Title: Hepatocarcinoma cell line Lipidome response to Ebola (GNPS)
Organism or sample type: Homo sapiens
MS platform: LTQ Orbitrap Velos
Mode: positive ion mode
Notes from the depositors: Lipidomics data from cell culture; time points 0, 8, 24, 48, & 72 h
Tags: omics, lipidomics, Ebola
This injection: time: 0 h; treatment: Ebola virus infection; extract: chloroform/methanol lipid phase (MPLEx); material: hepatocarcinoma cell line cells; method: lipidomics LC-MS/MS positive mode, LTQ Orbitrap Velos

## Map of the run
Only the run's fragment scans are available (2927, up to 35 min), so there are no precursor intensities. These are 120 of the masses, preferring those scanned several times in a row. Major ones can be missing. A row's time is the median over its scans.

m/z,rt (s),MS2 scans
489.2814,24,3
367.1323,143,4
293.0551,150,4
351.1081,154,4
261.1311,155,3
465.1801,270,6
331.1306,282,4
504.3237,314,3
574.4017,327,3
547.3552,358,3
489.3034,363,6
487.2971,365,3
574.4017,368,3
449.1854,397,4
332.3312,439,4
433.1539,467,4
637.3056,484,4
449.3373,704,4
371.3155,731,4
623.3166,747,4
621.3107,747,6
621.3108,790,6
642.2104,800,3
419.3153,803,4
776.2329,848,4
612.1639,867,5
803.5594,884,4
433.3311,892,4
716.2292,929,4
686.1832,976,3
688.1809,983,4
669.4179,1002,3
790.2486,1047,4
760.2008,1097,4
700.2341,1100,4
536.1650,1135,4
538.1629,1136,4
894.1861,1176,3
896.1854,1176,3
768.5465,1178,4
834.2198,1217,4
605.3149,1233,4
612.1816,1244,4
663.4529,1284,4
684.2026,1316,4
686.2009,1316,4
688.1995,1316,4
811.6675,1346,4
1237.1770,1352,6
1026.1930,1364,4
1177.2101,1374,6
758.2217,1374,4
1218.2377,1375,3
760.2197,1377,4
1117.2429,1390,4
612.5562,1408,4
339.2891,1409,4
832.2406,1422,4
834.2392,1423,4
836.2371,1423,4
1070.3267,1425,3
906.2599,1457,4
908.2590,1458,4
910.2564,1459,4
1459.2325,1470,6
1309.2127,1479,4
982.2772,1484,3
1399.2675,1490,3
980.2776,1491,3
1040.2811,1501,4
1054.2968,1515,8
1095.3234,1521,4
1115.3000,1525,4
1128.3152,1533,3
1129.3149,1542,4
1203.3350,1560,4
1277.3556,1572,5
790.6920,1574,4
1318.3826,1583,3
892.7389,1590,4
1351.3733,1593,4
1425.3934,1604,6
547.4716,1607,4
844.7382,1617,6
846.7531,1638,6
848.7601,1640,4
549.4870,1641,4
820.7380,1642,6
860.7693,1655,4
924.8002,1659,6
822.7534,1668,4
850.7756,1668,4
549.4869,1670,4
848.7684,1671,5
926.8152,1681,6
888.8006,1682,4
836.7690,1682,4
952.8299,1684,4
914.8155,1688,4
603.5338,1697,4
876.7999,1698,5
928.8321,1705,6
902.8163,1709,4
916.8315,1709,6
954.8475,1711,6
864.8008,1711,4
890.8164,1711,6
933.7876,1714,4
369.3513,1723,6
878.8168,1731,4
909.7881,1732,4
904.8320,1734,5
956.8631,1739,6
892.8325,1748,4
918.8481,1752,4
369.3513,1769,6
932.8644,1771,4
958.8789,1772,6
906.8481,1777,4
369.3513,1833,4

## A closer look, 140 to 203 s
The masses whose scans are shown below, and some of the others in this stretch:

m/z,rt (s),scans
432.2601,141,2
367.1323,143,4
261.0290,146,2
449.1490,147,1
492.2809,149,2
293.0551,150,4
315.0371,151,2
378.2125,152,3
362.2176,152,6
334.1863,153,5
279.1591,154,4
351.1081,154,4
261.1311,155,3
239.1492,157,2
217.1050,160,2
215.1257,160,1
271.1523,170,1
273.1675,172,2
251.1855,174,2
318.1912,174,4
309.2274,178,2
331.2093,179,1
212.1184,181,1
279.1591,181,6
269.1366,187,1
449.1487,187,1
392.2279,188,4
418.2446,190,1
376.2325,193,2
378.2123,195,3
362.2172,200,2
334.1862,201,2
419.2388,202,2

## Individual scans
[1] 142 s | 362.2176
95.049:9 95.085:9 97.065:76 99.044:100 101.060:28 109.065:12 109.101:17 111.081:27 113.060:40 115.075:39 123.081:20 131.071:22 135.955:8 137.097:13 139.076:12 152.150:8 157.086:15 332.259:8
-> C17H32NO7+; most likely C17H28O7 as [M+NH4]+. No structure assigned.

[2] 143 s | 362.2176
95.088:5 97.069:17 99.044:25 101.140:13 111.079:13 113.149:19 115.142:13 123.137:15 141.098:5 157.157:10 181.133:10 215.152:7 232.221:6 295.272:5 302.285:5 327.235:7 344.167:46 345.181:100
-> The ion is C17H32NO7+. A better scan would help confirm this. Some main peaks are unassigned, so the spectrum may be mixed.

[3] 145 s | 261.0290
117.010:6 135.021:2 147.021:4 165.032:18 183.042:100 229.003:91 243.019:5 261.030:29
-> Reads as metal adduct ion.

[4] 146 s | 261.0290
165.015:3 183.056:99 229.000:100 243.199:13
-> Reads as metal adduct ion. A better scan would help confirm this.

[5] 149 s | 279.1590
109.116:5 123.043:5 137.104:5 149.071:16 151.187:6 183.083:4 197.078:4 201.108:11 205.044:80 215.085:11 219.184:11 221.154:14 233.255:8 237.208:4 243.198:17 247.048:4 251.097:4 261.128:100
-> The ion is C16H23O4+. A better scan would help confirm this. Some main peaks are unassigned, so the spectrum may be mixed.

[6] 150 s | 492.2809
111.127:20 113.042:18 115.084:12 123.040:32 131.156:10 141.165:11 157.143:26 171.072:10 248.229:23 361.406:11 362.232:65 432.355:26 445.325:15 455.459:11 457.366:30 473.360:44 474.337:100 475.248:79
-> The ion is C23H42NO10+. A better scan would help confirm this. Some main peaks are unassigned, so the spectrum may be mixed.

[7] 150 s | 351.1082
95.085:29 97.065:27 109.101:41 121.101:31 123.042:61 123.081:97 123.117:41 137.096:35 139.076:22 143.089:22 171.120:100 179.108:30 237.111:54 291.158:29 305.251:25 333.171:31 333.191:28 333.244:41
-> Best ion formula, uncertain: C15H21ClN2NaO4+.
Possible structures for C15H21ClN2O4 [M+Na]+ (probability): COC(=O)NC(CC(C)C)C(=O)Nc1cc(OC)ccc1Cl 34%; other 66%

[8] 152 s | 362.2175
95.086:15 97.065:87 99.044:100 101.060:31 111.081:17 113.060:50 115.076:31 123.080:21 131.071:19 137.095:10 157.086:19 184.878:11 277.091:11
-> Fragments: 99.044 C5H7O2+, 97.065 C6H9O+. C17H32NO7+; most likely C17H28O7 as [M+NH4]+. No structure assigned.

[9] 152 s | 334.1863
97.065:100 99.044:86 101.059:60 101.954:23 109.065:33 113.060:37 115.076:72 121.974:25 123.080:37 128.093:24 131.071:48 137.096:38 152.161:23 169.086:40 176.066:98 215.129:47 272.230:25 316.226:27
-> Best ion formula, uncertain: C15H28NO7+. This spectrum alone may not be enough to confirm it.

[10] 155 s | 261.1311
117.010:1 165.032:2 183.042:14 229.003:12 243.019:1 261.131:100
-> The ion is C10H22NaO6+. Another ion of the same compound would help confirm this.

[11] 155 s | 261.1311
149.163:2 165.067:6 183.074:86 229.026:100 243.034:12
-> The ion is C10H22NaO6+. Another ion of the same compound would help confirm this. Some main peaks are unassigned, so the spectrum may be mixed.

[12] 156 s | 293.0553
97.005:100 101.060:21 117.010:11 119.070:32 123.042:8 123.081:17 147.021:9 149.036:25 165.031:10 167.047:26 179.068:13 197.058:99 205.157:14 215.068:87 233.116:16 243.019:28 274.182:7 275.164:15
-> Low-mass fragments fit 119.070 C5H11O3+, 101.060 C5H9O2+.

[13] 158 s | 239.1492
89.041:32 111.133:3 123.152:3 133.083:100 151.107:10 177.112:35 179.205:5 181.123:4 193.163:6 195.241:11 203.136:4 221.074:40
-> The ion is C10H23O6+. A better scan would help confirm this. Some main peaks are unassigned, so the spectrum may be mixed.

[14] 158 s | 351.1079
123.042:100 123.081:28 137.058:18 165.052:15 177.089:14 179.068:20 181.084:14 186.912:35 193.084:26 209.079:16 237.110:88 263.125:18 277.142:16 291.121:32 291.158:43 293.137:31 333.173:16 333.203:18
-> Low-mass fragments fit 123.081 C8H11O+.

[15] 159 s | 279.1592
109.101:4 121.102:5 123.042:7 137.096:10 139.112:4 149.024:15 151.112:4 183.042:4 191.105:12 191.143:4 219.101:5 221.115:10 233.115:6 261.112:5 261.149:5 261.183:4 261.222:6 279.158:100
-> Neutral losses: H2O to 261.149. The ion is C16H23O4+. A better scan would help confirm this.

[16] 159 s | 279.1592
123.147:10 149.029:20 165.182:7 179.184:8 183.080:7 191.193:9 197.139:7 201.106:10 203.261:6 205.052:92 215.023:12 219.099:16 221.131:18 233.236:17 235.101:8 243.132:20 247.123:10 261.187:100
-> The ion is C16H23O4+. A better scan would help confirm this. Some main peaks are unassigned, so the spectrum may be mixed.

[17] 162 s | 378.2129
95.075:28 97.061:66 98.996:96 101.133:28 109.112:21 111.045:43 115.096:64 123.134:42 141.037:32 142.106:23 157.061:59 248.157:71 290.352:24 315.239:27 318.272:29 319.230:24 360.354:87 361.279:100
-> Low-mass fragments fit 157.061 C6H9N2O3+, 111.045 C6H7O2+.

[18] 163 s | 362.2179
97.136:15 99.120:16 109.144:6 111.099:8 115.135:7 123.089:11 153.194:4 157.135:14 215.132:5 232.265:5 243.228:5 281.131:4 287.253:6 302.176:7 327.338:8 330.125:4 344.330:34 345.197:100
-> The ion is C17H32NO7+. A better scan would help confirm this.

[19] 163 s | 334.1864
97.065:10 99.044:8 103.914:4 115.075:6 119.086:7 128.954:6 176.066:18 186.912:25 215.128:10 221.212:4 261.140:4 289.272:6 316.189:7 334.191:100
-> Low-mass fragments fit 119.086 C9H11+, 97.065 C6H9O+.

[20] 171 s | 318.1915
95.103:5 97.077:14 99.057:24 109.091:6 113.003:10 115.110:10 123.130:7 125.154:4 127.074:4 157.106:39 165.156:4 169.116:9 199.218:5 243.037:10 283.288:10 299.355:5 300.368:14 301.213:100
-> The ion is C15H28NO6+. A better scan would help confirm this. Some main peaks are unassigned, so the spectrum may be mixed.

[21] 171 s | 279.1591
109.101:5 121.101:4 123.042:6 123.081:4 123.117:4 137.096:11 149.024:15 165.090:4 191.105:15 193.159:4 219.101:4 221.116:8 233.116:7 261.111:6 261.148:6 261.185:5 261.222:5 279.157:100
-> Neutral losses: H2O to 261.148, C3H2O3 to 193.159. The ion is C16H23O4+. A better scan would help confirm this.

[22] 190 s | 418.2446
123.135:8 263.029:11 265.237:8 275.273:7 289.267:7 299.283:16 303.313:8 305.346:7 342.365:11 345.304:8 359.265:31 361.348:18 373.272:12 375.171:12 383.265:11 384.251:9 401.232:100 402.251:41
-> Best ion formula, uncertain: C20H36NO8+. A better scan would help confirm this. Some main peaks are unassigned, so the spectrum may be mixed.

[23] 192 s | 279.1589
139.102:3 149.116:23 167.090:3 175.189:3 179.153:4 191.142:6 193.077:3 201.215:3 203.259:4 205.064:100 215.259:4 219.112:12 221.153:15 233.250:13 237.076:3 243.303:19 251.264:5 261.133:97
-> The ion is C16H23O4+. A better scan would help confirm this. Some main peaks are unassigned, so the spectrum may be mixed.

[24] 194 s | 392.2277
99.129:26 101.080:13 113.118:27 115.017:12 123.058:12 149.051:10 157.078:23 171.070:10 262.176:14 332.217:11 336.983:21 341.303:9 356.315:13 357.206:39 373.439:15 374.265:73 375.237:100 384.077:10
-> Best ion formula, uncertain: C18H34NO8+. A better scan would help confirm this. Some main peaks are unassigned, so the spectrum may be mixed.

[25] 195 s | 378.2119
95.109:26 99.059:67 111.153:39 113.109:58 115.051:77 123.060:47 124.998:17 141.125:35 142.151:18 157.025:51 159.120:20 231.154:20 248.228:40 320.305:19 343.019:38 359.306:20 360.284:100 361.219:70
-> Low-mass fragments fit 115.051 C4H7N2O2+.

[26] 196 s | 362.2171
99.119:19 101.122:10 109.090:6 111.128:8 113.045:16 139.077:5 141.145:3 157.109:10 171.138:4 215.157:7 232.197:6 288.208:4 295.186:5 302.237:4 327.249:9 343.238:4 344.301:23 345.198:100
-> The ion is C17H32NO7+. A better scan would help confirm this. Some main peaks are unassigned, so the spectrum may be mixed.

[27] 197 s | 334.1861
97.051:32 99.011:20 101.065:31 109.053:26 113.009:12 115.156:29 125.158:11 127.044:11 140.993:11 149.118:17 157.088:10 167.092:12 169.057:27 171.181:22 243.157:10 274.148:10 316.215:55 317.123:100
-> Low-mass fragments fit 149.118 C7H17O3+, 97.051 C3H5N4+.

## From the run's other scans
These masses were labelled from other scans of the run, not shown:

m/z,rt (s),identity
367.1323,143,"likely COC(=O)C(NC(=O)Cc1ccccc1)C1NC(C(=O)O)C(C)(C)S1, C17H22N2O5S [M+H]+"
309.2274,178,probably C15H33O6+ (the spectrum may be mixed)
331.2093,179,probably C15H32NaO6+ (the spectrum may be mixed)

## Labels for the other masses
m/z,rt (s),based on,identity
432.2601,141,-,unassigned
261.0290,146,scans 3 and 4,probably a metal adduct ion
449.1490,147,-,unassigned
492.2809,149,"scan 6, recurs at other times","probably C23H42NO10+ (the spectrum may be mixed) (perhaps background, or a peak's tail)"
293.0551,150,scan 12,unassigned
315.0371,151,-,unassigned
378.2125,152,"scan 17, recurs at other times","unassigned (perhaps background, or a peak's tail)"
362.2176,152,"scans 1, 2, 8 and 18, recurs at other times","probably C17H28O7 [M+NH4]+ (perhaps background, or a peak's tail)"
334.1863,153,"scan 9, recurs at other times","tentatively C15H28NO7+ (perhaps background, or a peak's tail)"
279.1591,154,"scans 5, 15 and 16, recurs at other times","probably C16H23O4+ (the spectrum may be mixed) (perhaps background, or a peak's tail)"
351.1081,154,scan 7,tentatively C15H21ClN2NaO4+
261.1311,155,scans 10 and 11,probably C10H22NaO6+
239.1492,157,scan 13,probably C10H23O6+ (the spectrum may be mixed)
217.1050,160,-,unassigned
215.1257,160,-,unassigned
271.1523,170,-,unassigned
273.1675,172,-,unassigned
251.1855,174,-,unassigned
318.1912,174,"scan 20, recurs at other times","probably C15H28NO6+ (the spectrum may be mixed) (perhaps background, or a peak's tail)"
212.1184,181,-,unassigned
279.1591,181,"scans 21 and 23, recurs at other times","probably C16H23O4+ (perhaps background, or a peak's tail)"
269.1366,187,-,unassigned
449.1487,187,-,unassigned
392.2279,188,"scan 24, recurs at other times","tentatively C18H34NO8+ (the spectrum may be mixed) (perhaps background, or a peak's tail)"
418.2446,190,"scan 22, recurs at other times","tentatively C20H36NO8+ (the spectrum may be mixed) (perhaps background, or a peak's tail)"
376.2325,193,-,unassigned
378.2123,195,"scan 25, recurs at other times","unassigned (perhaps background, or a peak's tail)"
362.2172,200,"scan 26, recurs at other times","probably C17H32NO7+ (the spectrum may be mixed) (perhaps background, or a peak's tail)"
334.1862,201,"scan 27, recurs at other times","unassigned (perhaps background, or a peak's tail)"
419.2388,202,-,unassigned